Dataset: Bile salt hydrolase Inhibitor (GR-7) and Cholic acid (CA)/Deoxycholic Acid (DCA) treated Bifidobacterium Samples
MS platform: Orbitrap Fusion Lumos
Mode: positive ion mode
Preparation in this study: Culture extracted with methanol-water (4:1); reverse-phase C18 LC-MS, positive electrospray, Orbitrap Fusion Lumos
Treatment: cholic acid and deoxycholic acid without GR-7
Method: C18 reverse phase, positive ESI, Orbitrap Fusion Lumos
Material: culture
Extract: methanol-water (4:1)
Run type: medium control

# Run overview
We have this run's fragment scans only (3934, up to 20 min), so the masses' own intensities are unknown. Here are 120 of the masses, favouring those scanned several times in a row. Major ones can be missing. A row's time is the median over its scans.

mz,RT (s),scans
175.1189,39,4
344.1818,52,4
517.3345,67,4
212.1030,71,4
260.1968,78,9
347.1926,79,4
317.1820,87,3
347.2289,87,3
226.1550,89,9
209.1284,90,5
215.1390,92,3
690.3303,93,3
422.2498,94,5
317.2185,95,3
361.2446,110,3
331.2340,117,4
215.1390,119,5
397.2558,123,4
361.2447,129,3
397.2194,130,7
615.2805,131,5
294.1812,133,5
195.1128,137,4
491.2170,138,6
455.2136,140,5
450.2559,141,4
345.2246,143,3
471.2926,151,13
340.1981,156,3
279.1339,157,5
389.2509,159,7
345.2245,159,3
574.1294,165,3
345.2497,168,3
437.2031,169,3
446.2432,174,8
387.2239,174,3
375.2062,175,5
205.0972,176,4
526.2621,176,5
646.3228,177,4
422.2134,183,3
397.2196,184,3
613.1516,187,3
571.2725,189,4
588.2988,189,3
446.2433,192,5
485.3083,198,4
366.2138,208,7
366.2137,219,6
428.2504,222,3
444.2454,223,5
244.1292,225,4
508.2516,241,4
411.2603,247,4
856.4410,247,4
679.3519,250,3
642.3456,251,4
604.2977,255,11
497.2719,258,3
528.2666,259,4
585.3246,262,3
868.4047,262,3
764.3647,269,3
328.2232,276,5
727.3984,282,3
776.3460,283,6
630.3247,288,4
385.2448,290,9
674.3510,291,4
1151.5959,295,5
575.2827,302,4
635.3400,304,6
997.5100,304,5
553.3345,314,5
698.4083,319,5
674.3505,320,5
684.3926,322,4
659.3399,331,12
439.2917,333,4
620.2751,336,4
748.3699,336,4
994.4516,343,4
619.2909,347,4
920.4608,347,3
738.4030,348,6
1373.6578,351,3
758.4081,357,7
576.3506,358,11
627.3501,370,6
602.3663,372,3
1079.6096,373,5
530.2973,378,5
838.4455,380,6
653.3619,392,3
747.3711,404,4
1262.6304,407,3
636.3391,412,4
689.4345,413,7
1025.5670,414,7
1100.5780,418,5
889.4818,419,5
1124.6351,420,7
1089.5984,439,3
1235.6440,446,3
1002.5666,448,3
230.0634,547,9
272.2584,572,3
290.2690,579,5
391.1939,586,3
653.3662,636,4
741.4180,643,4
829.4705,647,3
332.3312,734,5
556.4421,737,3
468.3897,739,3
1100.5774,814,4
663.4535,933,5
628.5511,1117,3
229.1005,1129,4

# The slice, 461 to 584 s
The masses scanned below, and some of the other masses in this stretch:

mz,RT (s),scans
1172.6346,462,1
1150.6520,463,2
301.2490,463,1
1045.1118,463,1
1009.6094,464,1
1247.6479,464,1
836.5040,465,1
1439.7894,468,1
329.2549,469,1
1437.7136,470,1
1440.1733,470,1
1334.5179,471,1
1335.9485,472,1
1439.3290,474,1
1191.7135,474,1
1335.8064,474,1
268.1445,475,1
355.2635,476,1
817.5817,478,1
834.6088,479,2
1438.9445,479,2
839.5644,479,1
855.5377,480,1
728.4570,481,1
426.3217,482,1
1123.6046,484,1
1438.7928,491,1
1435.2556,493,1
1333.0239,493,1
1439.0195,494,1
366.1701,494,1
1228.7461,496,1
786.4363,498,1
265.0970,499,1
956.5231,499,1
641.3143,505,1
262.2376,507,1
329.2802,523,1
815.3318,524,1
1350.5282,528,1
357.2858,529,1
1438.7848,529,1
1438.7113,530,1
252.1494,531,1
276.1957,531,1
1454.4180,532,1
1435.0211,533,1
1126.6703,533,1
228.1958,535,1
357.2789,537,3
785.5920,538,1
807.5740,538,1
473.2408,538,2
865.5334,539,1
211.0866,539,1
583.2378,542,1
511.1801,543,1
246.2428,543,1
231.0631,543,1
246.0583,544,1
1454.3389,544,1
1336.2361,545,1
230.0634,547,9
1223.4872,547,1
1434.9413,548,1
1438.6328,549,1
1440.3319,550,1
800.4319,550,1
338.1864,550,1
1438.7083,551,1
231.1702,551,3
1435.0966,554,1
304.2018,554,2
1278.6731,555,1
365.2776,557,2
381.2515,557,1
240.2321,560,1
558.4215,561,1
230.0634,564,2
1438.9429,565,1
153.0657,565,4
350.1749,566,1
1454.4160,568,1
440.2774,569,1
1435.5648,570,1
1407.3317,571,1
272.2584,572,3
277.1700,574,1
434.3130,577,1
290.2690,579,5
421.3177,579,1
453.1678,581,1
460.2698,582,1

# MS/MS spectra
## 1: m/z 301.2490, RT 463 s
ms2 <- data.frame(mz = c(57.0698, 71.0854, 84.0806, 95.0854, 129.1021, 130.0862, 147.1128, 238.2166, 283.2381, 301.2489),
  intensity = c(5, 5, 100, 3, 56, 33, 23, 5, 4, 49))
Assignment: [M+H]+, C16H32N2O3, CCCCCCCCCC(=O)NC(CCCCN)C(=O)O, Lys-C10:0 [level 2] The isomer C10:0 N-Acyl Lysine (CCCCCCCCCC(=O)NCCCCC(N)C(=O)O) fits about as well.
Peak assignments: 57.0698 C4H9+ | 71.0854 C5H11+ | 84.0806 C5H10N+ | 95.0854 C7H11+ | 129.1021 C6H13N2O+ | 130.0862 C6H12NO2+ | 147.1128 C6H15N2O2+ | 238.2166 C15H28NO+ (CH5NO2 lost) | 283.2381 C16H31N2O2+ (H2O lost) | 301.2489 C16H33N2O3+ (precursor)

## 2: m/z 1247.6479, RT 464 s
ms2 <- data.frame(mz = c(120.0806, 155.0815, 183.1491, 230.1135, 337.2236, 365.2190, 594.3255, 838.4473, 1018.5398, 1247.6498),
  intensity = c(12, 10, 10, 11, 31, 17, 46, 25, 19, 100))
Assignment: Fragments with one fitting formula: 155.0815 C7H11N2O2+, 120.0806 C8H10N+. Commonly read as 120.0806 (phenylalanine immonium), though other structures fit.

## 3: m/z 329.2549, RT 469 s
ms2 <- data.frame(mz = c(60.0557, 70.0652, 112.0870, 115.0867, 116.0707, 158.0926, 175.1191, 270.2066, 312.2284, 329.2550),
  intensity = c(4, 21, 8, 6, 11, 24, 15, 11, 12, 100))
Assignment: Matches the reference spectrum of C10:0 N-Acyl Arginine. Formula C16H32N4O3, ion [M+H]+, structure N(C(=O)CCCCCCCCC)C(CCCN=C(N)N)C(=O)O.
Peak assignments: 70.0652 C4H8N+ | 112.0870 C5H10N3+ | 115.0867 C5H11N2O+ | 116.0707 C5H10NO2+ | 158.0926 C6H12N3O2+ from *C(CCCN=C(N)N)C(=O)O | 175.1191 C6H15N4O2+ from *NC(CCCN=C(N)N)C(=O)O | 270.2066 C15H28NO3+ from *CCCC(NC(=O)CCCCCCCCC)C(=O)O | 312.2284 C16H30N3O3+ (NH3 lost) | 329.2550 C16H33N4O3+ (precursor)

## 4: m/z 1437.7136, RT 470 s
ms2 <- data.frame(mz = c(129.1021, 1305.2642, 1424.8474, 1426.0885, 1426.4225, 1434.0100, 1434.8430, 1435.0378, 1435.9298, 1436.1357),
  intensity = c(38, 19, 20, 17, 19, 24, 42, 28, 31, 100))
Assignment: Fragments with one fitting formula: 129.1021 C6H13N2O+.

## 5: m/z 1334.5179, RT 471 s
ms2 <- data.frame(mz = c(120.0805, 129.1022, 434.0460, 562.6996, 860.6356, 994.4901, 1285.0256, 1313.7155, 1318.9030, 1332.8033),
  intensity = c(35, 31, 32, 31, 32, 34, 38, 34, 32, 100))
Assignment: Fragments with one fitting formula: 129.1022 C6H13N2O+, 120.0805 C8H10N+. Commonly read as 120.0805 (phenylalanine immonium), though other structures fit.

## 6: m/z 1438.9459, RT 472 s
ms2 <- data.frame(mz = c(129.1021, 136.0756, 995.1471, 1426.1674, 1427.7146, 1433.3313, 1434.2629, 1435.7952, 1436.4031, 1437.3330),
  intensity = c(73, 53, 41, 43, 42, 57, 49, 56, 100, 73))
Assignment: Fragments with one fitting formula: 136.0756 C8H10NO+, 129.1021 C6H13N2O+. Commonly read as 136.0756 (tyrosine immonium), though other structures fit.

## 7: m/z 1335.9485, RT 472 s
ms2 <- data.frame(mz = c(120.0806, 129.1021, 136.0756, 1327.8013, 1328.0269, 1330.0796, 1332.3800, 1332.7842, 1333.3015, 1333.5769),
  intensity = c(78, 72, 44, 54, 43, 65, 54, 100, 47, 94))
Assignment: Fragments with one fitting formula: 136.0756 C8H10NO+, 129.1021 C6H13N2O+, 120.0806 C8H10N+. Commonly read as 136.0756 (tyrosine immonium), 120.0806 (phenylalanine immonium), though other structures fit.

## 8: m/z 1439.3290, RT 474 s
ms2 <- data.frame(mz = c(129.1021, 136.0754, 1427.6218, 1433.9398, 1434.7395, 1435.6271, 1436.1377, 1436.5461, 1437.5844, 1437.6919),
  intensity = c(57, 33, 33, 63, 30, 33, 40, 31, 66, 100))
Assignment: Fragments with one fitting formula: 136.0754 C8H10NO+, 129.1021 C6H13N2O+. Commonly read as 136.0754 (tyrosine immonium), though other structures fit.

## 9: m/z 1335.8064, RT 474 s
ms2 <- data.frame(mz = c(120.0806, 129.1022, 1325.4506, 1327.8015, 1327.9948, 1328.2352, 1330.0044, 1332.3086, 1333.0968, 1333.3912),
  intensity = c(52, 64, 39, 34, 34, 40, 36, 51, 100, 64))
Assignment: Fragments with one fitting formula: 129.1022 C6H13N2O+, 120.0806 C8H10N+. Commonly read as 120.0806 (phenylalanine immonium), though other structures fit.

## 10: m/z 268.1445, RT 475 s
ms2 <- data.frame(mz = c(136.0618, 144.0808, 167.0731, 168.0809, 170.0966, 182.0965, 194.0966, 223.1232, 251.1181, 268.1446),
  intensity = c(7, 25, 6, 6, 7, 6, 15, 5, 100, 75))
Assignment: C16H18N3O+; most likely C16H17N3O as [M+H]+. No structure assigned. (p = 0.98).
Ranked candidates for C16H17N3O [M+H]+: NC(=O)C1=CN2CCc3c([nH]c4ccccc34)C2CC1 (in silico): 15% | none of these: 85%
Peak assignments: 144.0808 C10H10N+ | 168.0809 C12H10N+ | 170.0966 C12H12N+ (C4H6N2O lost) | 182.0965 C13H12N+ (C3H6N2O lost) | 194.0966 C14H12N+ (C2H6N2O lost) | 223.1232 C15H15N2+ (CH3NO lost) | 251.1181 C16H15N2O+ (NH3 lost) | 268.1446 C16H18N3O+ (precursor)

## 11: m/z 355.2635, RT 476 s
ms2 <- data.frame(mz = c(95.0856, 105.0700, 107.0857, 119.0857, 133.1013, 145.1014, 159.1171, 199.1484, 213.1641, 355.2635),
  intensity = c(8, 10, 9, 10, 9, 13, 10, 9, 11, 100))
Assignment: Ion formula C24H35O2+; adduct and structure open. (p = 1.00).
Peak assignments: 95.0856 C7H11+ | 105.0700 C8H9+ | 107.0857 C8H11+ | 119.0857 C9H11+ | 133.1013 C10H13+ | 145.1014 C11H13+ | 159.1171 C12H15+ | 199.1484 C15H19+ | 213.1641 C16H21+ | 355.2635 C24H35O2+ (precursor)

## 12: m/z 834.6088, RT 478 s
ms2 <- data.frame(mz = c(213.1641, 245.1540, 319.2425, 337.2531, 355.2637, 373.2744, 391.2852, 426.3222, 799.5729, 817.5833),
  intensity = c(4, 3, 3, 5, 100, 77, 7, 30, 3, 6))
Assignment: Ion formula C48H84NO10+; adduct and structure open. (p = 0.95).
Peak assignments: 337.2531 C24H33O+ | 355.2637 C24H35O2+ | 373.2744 C24H37O3+ | 391.2852 C24H39O4+ | 426.3222 C24H44NO5+ | 817.5833 C48H81O10+ (NH3 lost)

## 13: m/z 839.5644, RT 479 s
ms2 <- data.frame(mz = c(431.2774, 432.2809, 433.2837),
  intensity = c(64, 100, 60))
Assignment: Ion formula C48H80NaO10+; adduct and structure open. (p = 0.99).
Peak assignments: 431.2774 C24H40NaO5+ | 432.2809 C33H36+•

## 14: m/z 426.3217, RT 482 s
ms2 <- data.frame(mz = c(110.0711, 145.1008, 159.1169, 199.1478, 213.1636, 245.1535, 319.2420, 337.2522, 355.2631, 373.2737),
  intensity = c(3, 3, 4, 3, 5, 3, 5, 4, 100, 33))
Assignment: Putatively cholic acid (C24H40O5, [M+NH4]+): CC(CCC(=O)O)C1CCC2C3C(O)CC4CC(O)CCC4(C)C3CC(O)C12C.
Peak assignments: 145.1008 C11H13+ | 159.1169 C12H15+ | 199.1478 C15H19+ | 213.1636 C16H21+ | 337.2522 C24H33O+ | 355.2631 C24H35O2+ | 373.2737 C24H37O3+ (2 H2O + NH3 lost)

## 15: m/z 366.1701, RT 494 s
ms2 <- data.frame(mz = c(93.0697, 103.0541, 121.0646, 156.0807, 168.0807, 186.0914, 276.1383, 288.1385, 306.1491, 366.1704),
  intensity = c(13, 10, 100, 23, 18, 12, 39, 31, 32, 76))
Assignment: Ion formula C22H24NO4+; adduct and structure open. (p = 0.95).
Peak assignments: 93.0697 C7H9+ | 103.0541 C8H7+ | 121.0646 C8H9O+ | 156.0807 C11H10N+ | 168.0807 C12H10N+ | 186.0914 C12H12NO+ | 276.1383 C19H18NO+ (C3H6O3 lost) | 288.1385 C20H18NO+ (C2H6O3 lost) | 306.1491 C20H20NO2+ (C2H4O2 lost) | 366.1704 C22H24NO4+ (precursor)

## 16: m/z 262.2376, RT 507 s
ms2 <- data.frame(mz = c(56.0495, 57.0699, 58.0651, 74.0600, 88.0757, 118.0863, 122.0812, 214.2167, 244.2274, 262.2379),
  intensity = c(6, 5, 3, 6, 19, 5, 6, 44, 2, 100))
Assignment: Ion formula C14H32NO3+; adduct and structure open. (p = 0.98).
Peak assignments: 56.0495 C3H6N+ | 57.0699 C4H9+ | 58.0651 C3H8N+ | 74.0600 C3H8NO+ | 88.0757 C4H10NO+ | 118.0863 C5H12NO2+ | 122.0812 C4H12NO3+ | 214.2167 C13H28NO+ (CH4O2 lost) | 244.2274 C14H30NO2+ (H2O lost) | 262.2379 C14H32NO3+ (precursor)

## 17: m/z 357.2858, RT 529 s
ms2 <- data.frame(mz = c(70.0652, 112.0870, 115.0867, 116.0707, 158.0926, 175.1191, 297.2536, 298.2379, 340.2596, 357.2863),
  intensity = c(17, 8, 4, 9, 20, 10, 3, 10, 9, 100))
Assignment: [M+H]+, C18H36N4O3, CCCCCCCCCCCC(=O)NC(CCCNC(=N)N)C(=O)O, Arg-C12:0 [level 2] Chain, branch and double-bond positions are not determined.
Peak assignments: 70.0652 C4H8N+ | 112.0870 C5H10N3+ | 115.0867 C5H11N2O+ | 116.0707 C5H10NO2+ | 158.0926 C6H12N3O2+ | 175.1191 C6H15N4O2+ | 297.2536 C17H33N2O2+ (CH4N2O lost) | 298.2379 C17H32NO3+ (CH5N3 lost) | 340.2596 C18H34N3O3+ (NH3 lost) | 357.2863 C18H37N4O3+ (precursor)

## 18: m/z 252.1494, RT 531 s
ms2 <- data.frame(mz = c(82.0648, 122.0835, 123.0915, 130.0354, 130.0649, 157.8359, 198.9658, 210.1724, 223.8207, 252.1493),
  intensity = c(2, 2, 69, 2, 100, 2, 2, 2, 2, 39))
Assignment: C16H18N3+; most likely C16H17N3 as [M+H]+. No structure assigned. (p = 0.99). Likely class: Indoles and derivatives.
Peak assignments: 123.0915 C7H11N2+ | 130.0649 C9H8N+ | 252.1493 C16H18N3+ (precursor)

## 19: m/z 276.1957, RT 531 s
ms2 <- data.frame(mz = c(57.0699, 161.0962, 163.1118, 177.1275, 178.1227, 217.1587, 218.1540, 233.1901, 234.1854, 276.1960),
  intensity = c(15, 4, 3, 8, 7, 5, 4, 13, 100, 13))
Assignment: Ion formula C17H26NO2+; adduct and structure open. (p = 0.93).
Peak assignments: 57.0699 C4H9+ | 177.1275 C12H17O+ (C5H9NO lost) | 178.1227 C11H16NO+ (C6H10O lost) | 217.1587 C15H21O+ (C2H5NO lost) | 233.1901 C16H25O+ (HNCO lost) | 234.1854 C15H24NO+ (C2H2O lost) | 276.1960 C17H26NO2+ (precursor)

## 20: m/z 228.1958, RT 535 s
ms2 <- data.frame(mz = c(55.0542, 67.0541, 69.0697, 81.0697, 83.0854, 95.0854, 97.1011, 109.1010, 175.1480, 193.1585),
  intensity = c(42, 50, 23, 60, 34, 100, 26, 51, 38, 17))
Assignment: Ion formula C13H26NO2+; adduct and structure open. (p = 1.00).
Peak assignments: 55.0542 C4H7+ | 67.0541 C5H7+ | 69.0697 C5H9+ | 81.0697 C6H9+ | 83.0854 C6H11+ | 95.0854 C7H11+ | 97.1011 C7H13+ | 109.1010 C8H13+ | 175.1480 C13H19+ (2 H2O + NH3 lost) | 193.1585 C13H21O+ (H2O + NH3 lost)

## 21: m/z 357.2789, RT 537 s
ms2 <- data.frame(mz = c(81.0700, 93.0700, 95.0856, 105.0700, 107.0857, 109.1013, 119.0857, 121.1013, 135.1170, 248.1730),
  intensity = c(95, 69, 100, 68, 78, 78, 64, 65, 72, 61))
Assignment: Ion formula C24H37O2+; adduct and structure open. Possibly formed in the source. (p = 0.99).
Peak assignments: 81.0700 C6H9+ | 93.0700 C7H9+ | 95.0856 C7H11+ | 105.0700 C8H9+ | 107.0857 C8H11+ | 109.1013 C8H13+ | 119.0857 C9H11+ | 121.1013 C9H13+ | 135.1170 C10H15+

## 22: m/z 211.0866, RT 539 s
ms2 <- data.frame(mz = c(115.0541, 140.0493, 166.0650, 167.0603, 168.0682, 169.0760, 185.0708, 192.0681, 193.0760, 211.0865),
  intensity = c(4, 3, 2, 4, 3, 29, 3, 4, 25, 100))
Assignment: Neutral formula C13H10N2O ([M+H]+); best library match 1-acetyl beta carboline, SMILES c12[nH]c3ccccc3c1ccnc2C(C)=O.
Peak assignments: 166.0650 C12H8N+ (CH3NO lost) | 167.0603 C11H7N2+ (C2H4O lost) | 169.0760 C11H9N2+ (C2H2O lost) | 185.0708 C11H9N2O+ (C2H2 lost) | 192.0681 C13H8N2+• | 193.0760 C13H9N2+ (H2O lost) | 211.0865 C13H11N2O+ (precursor)

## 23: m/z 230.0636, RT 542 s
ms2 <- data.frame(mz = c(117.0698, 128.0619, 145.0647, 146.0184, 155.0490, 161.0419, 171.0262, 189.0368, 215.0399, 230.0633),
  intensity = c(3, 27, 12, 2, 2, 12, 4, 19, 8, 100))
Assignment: Ion formula C13H12NOS+; adduct and structure open. (p = 1.00).
Peak assignments: 117.0698 C9H9+ | 128.0619 C10H8+• | 145.0647 C10H9O+ (C3H3NS lost) | 155.0490 C11H7O+ (C2H5NS lost) | 161.0419 C10H9S+ (C3H3NO lost) | 171.0262 C11H7S+ (C2H5NO lost) | 189.0368 C11H9OS+ (C2H3N lost) | 215.0399 C12H9NOS+• | 230.0633 C13H12NOS+ (precursor)

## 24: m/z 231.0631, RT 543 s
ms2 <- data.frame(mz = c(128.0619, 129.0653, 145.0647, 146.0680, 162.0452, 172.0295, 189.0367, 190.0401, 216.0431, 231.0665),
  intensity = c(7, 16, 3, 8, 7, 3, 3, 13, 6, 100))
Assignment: Unassigned.

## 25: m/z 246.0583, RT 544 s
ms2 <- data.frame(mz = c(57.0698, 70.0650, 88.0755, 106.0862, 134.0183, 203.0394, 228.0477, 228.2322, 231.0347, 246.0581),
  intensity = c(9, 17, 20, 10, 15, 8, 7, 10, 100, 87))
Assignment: Tentative composition C13H12NO2S+. (p = 0.58).
Peak assignments: 134.0183 C8H6S+• | 228.0477 C13H10NOS+ (H2O lost) | 231.0347 C12H9NO2S+• | 246.0581 C13H12NO2S+ (precursor)

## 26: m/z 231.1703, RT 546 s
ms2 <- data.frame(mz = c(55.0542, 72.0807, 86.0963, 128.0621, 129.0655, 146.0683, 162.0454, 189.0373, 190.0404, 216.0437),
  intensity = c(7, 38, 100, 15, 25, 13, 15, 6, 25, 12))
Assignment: C11H23N2O3+; most likely C11H22N2O3 as [M+H]+. No structure assigned. (p = 0.98).
Peak assignments: 55.0542 C4H7+ | 72.0807 C4H10N+ | 86.0963 C5H12N+ | 129.0655 C5H9N2O2+

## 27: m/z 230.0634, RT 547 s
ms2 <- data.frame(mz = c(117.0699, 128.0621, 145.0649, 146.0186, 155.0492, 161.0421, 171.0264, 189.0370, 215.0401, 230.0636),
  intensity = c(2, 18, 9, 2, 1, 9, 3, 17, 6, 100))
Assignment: Ion formula C13H12NOS+; adduct and structure open. (p = 1.00).
Peak assignments: 117.0699 C9H9+ | 128.0621 C10H8+• | 145.0649 C10H9O+ (C3H3NS lost) | 155.0492 C11H7O+ (C2H5NS lost) | 161.0421 C10H9S+ (C3H3NO lost) | 171.0264 C11H7S+ (C2H5NO lost) | 189.0370 C11H9OS+ (C2H3N lost) | 215.0401 C12H9NOS+• | 230.0636 C13H12NOS+ (precursor)

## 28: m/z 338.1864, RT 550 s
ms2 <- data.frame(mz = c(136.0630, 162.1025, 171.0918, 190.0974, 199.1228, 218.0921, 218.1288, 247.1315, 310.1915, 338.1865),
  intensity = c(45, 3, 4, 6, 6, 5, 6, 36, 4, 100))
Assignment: C20H24N3O2+; most likely C20H23N3O2 as [M+H]+. No structure assigned. (p = 0.73).
Peak assignments: 136.0630 C7H8N2O+• | 162.1025 C9H12N3+ | 171.0918 C11H11N2+ | 190.0974 C10H12N3O+ | 199.1228 C13H15N2+ | 218.0921 C11H12N3O2+ | 218.1288 C12H16N3O+ | 247.1315 C13H17N3O2+• | 310.1915 C19H24N3O+ (CO lost) | 338.1865 C20H24N3O2+ (precursor)

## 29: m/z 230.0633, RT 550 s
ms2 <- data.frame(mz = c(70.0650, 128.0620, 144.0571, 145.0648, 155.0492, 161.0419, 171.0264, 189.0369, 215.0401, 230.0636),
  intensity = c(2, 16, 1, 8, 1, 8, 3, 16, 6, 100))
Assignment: Ion formula C13H12NOS+; adduct and structure open. (p = 1.00).
Peak assignments: 128.0620 C10H8+• | 145.0648 C10H9O+ (C3H3NS lost) | 155.0492 C11H7O+ (C2H5NS lost) | 161.0419 C10H9S+ (C3H3NO lost) | 171.0264 C11H7S+ (C2H5NO lost) | 189.0369 C11H9OS+ (C2H3N lost) | 215.0401 C12H9NOS+• | 230.0636 C13H12NOS+ (precursor)

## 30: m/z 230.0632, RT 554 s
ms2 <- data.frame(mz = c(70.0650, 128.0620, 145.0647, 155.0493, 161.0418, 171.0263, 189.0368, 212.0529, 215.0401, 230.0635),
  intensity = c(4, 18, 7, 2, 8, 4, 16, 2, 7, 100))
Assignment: Ion formula C13H12NOS+; adduct and structure open. (p = 1.00).
Peak assignments: 128.0620 C10H8+• | 145.0647 C10H9O+ (C3H3NS lost) | 155.0493 C11H7O+ (C2H5NS lost) | 161.0418 C10H9S+ (C3H3NO lost) | 171.0263 C11H7S+ (C2H5NO lost) | 189.0368 C11H9OS+ (C2H3N lost) | 212.0529 C13H10NS+ (H2O lost) | 215.0401 C12H9NOS+• | 230.0635 C13H12NOS+ (precursor)

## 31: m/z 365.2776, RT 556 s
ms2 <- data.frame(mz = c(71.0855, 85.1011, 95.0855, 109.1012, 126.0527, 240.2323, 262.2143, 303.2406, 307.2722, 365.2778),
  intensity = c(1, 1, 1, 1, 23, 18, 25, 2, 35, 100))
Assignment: Lauramidopropyl betaine, CCCCCCCCCCCC(=O)NCCC[N+](C)(C)CC(=O)[O-] or a close isomer (C19H38N2O3, [M+Na]+). (p = 0.94).
Peak assignments: 126.0527 C4H9NNaO2+ | 240.2323 C15H30NO+ | 262.2143 C15H29NNaO+ | 303.2406 C17H32N2NaO+ (C2H6O2 lost) | 307.2722 C17H36N2NaO+ (C2H2O2 lost) | 365.2778 C19H38N2NaO3+ (precursor)

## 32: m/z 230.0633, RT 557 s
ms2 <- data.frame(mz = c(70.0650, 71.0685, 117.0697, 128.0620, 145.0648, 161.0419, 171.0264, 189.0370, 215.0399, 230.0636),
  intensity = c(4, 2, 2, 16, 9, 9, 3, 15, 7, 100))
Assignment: Ion formula C13H12NOS+; adduct and structure open. (p = 1.00).
Peak assignments: 117.0697 C9H9+ | 128.0620 C10H8+• | 145.0648 C10H9O+ (C3H3NS lost) | 161.0419 C10H9S+ (C3H3NO lost) | 171.0264 C11H7S+ (C2H5NO lost) | 189.0370 C11H9OS+ (C2H3N lost) | 215.0399 C12H9NOS+• | 230.0636 C13H12NOS+ (precursor)

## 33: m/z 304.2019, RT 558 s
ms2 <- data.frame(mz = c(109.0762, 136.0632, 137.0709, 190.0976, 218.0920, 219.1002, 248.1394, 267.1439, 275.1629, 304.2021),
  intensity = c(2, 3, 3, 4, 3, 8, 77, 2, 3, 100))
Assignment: C17H26N3O2+; most likely C17H25N3O2 as [M+H]+. No structure assigned. (p = 0.87).
Peak assignments: 137.0709 C7H9N2O+ | 190.0976 C10H12N3O+ | 219.1002 C11H13N3O2+• | 248.1394 C13H18N3O2+ (C4H8 lost) | 304.2021 C17H26N3O2+ (precursor)

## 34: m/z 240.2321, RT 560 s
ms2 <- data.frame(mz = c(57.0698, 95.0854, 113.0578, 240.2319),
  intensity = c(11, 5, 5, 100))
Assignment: Ion formula C15H30NO+; adduct and structure open. (p = 0.94).
Peak assignments: 57.0698 C4H9+ | 95.0854 C7H11+ | 240.2319 C15H30NO+ (precursor)

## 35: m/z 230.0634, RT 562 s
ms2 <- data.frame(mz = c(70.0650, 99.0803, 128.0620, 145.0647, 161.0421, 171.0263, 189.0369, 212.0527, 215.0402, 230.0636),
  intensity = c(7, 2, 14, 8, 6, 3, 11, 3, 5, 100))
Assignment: Ion formula C13H12NOS+; adduct and structure open. (p = 1.00).
Peak assignments: 128.0620 C10H8+• | 145.0647 C10H9O+ (C3H3NS lost) | 161.0421 C10H9S+ (C3H3NO lost) | 171.0263 C11H7S+ (C2H5NO lost) | 189.0369 C11H9OS+ (C2H3N lost) | 212.0527 C13H10NS+ (H2O lost) | 215.0402 C12H9NOS+• | 230.0636 C13H12NOS+ (precursor)

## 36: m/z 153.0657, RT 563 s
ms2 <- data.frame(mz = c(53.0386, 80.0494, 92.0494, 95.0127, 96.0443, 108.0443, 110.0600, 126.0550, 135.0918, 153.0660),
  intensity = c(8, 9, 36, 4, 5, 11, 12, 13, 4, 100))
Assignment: Level 3: C7H8N2O2 | [M+H]+ | Cn1ccc(=O)c(C(=N)O)c1 or isomer.
Peak assignments: 53.0386 C4H5+ | 80.0494 C5H6N+ (C2H3NO2 lost) | 92.0494 C6H6N+ (CH3NO2 lost) | 95.0127 C5H3O2+ (C2H6N2 lost) | 108.0443 C6H6NO+ (CH3NO lost) | 153.0660 C7H9N2O2+ (precursor)

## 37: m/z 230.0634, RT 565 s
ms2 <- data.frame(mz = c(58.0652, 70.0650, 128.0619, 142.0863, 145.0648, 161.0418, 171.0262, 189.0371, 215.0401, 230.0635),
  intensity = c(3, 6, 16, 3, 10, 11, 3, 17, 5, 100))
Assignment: Ion formula C13H12NOS+; adduct and structure open. (p = 1.00).
Peak assignments: 128.0619 C10H8+• | 145.0648 C10H9O+ (C3H3NS lost) | 161.0418 C10H9S+ (C3H3NO lost) | 171.0262 C11H7S+ (C2H5NO lost) | 189.0371 C11H9OS+ (C2H3N lost) | 215.0401 C12H9NOS+• | 230.0635 C13H12NOS+ (precursor)

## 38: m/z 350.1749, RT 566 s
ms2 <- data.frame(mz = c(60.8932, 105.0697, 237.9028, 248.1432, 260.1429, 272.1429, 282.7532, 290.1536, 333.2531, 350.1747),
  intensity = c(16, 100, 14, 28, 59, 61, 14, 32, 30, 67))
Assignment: Ion formula C22H24NO3+; adduct and structure open. (p = 0.99).
Peak assignments: 105.0697 C8H9+ | 248.1432 C18H18N+ | 260.1429 C19H18N+ (C3H6O3 lost) | 272.1429 C20H18N+ (C2H6O3 lost) | 290.1536 C20H20NO+ (C2H4O2 lost) | 350.1747 C22H24NO3+ (precursor)

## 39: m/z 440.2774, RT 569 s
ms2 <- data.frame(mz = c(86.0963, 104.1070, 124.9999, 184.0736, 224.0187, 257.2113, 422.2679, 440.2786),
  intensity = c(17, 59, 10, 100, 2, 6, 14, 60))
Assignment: LPC 12:0, C20H42NO7P, [M+H]+; lysophosphatidylcholine by its class-specific fragments.
Peak assignments: 86.0963 C5H12N+ | 104.1070 C5H14NO+ | 124.9999 C2H6O4P+ | 184.0736 C5H15NO4P+ | 257.2113 C15H29O3+ | 440.2786 C20H43NO7P+ (precursor)

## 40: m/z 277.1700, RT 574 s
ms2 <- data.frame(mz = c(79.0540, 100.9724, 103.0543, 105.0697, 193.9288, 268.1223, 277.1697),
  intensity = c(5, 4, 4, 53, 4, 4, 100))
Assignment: Ion formula C19H21N2+; adduct and structure open. (p = 0.98).
Peak assignments: 79.0540 C6H7+ | 103.0543 C8H7+ | 105.0697 C8H9+ | 277.1697 C19H21N2+ (precursor)

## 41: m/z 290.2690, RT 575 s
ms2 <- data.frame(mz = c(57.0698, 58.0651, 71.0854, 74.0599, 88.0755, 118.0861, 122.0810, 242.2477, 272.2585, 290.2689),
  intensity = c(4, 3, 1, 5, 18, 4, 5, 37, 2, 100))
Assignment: C16H36NO3+; most likely C16H35NO3 as [M+H]+. No structure assigned. (p = 0.89).
Ranked candidates for C16H35NO3 [M+H]+: N,N-bis(2-hydroxyethyl)dodecan-1-amine oxide, CCCCCCCCCCCC[N+]([O-])(CCO)CCO: 49% | none of these: 51%
Peak assignments: 57.0698 C4H9+ | 58.0651 C3H8N+ | 74.0599 C3H8NO+ | 88.0755 C4H10NO+ | 118.0861 C5H12NO2+ | 122.0810 C4H12NO3+ | 242.2477 C15H32NO+ (CH4O2 lost) | 272.2585 C16H34NO2+ (H2O lost) | 290.2689 C16H36NO3+ (precursor)

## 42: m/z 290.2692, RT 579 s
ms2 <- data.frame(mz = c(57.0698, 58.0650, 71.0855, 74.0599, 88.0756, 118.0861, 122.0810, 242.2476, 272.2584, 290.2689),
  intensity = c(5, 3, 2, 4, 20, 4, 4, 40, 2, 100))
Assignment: C16H36NO3+; most likely C16H35NO3 as [M+H]+. No structure assigned. (p = 0.88). Likely class: Organonitrogen compounds.
Ranked candidates for C16H35NO3 [M+H]+: N,N-bis(2-hydroxyethyl)dodecan-1-amine oxide, CCCCCCCCCCCC[N+]([O-])(CCO)CCO: 49% | none of these: 51%
Peak assignments: 57.0698 C4H9+ | 58.0650 C3H8N+ | 71.0855 C5H11+ | 74.0599 C3H8NO+ | 88.0756 C4H10NO+ | 118.0861 C5H12NO2+ | 122.0810 C4H12NO3+ | 242.2476 C15H32NO+ (CH4O2 lost) | 272.2584 C16H34NO2+ (H2O lost) | 290.2689 C16H36NO3+ (precursor)

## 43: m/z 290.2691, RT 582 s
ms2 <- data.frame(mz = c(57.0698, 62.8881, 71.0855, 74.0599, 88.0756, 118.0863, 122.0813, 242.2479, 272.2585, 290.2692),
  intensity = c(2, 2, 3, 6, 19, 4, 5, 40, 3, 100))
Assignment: Tentative composition C16H36NO3+. (p = 0.50).
Ranked candidates for C16H36NO3 [M]+: dodecyl-hydroxy-bis(2-hydroxyethyl)azanium, CCCCCCCCCCCC[N+](O)(CCO)CCO: 43% | none of these: 57%
Peak assignments: 57.0698 C4H9+ | 71.0855 C5H11+ | 74.0599 C3H8NO+ | 88.0756 C4H10NO+ | 118.0863 C5H12NO2+ | 122.0813 C4H12NO3+ | 242.2479 C15H32NO+ (CH4O2 lost) | 272.2585 C16H34NO2+ (H2O lost) | 290.2692 C16H36NO3+ (precursor)

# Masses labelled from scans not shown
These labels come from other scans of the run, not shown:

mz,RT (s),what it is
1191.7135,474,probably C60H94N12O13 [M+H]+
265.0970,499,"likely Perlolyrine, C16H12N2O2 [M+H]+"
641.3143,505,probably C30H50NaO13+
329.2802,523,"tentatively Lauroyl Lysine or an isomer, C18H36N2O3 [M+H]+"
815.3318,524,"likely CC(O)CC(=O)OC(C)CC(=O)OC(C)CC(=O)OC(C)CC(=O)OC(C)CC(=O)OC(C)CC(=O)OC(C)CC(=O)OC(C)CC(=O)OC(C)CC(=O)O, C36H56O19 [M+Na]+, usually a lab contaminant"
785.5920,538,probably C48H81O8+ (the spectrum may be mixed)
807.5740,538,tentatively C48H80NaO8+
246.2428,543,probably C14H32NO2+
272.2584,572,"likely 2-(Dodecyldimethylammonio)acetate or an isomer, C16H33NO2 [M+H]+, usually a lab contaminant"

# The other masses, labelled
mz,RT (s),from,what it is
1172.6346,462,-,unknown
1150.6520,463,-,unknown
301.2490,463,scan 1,"putatively Lys-C10:0 or an isomer, C16H32N2O3 [M+H]+"
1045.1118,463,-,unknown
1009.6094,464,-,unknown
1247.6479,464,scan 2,unknown
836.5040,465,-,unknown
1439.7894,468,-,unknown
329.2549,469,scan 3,"putatively C10:0 N-Acyl Arginine, C16H32N4O3 [M+H]+"
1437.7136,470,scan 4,unknown
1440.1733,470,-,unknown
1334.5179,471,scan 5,unknown
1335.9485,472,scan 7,unknown
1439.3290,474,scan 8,unknown
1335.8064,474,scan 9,unknown
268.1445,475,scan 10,probably C16H17N3O [M+H]+
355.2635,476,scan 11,C24H35O2+
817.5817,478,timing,probably [2M+H]+ of the molecule that gives 426.3217 (putatively cholic acid)
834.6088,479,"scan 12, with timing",probably [2M+NH4]+ of the molecule that gives 426.3217 (putatively cholic acid)
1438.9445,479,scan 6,unknown
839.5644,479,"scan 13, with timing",probably [2M+Na]+ of the molecule that gives 426.3217 (putatively cholic acid)
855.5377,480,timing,probably [2M+K]+ of the molecule that gives 426.3217 (putatively cholic acid)
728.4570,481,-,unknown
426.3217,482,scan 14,"putatively cholic acid, C24H40O5 [M+NH4]+"
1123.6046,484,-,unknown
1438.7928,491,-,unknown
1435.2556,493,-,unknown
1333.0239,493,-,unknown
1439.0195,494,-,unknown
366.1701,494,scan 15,C22H24NO4+
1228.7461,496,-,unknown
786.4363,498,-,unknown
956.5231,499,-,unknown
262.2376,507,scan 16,C14H32NO3+
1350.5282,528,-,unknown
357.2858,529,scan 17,"putatively Arg-C12:0 or an isomer, C18H36N4O3 [M+H]+"
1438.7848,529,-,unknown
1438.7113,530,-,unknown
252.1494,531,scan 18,probably C16H17N3 [M+H]+
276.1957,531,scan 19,C17H26NO2+
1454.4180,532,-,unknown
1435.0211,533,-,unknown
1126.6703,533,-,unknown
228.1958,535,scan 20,C13H26NO2+
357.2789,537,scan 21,C24H37O2+
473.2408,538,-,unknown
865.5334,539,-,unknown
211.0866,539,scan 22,"putatively 1-acetyl beta carboline, C13H10N2O [M+H]+"
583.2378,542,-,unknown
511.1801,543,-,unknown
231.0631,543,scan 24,unknown
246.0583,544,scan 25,tentatively C13H12NO2S+
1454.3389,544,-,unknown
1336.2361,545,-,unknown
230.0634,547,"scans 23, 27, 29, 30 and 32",C13H12NOS+
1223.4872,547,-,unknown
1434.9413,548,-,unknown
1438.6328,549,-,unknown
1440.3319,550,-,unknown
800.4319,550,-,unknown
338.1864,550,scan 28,probably C20H23N3O2 [M+H]+
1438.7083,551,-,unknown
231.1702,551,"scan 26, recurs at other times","probably C11H22N2O3 [M+H]+ (perhaps background, or a peak's tail)"
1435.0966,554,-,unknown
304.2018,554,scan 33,probably C17H25N3O2 [M+H]+
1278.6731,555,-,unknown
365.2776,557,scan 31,"Lauramidopropyl betaine or an isomer, C19H38N2O3 [M+Na]+, usually a lab contaminant"
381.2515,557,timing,"probably [M+K]+ of the molecule that gives 365.2776 (Lauramidopropyl betaine or an isomer), usually a lab contaminant"
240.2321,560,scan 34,C15H30NO+
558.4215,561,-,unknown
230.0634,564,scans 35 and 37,C13H12NOS+
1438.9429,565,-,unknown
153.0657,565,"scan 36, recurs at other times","tentatively Cn1ccc(=O)c(C(=N)O)c1 or an isomer, C7H8N2O2 [M+H]+ (perhaps background, or a peak's tail)"
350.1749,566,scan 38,C22H24NO3+
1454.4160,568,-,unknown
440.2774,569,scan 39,"LPC 12:0, C20H42NO7P [M+H]+"
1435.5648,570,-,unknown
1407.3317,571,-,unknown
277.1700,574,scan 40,C19H21N2+
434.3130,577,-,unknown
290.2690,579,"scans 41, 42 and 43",probably C16H35NO3 [M+H]+
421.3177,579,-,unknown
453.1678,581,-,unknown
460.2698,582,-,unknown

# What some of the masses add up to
- At 482 s, 5 masses probably come from one molecule, putatively cholic acid (C24H40O5): 426.3217 [M+NH4]+, 817.5817 [2M+H]+, 839.5644 [2M+Na]+, 834.6088 [2M+NH4]+ and 855.5377 [2M+K]+.
- At 557 s, 2 masses probably come from one molecule, Lauramidopropyl betaine or an isomer (C19H38N2O3), usually a lab contaminant: 365.2776 [M+Na]+ and 381.2515 [M+K]+.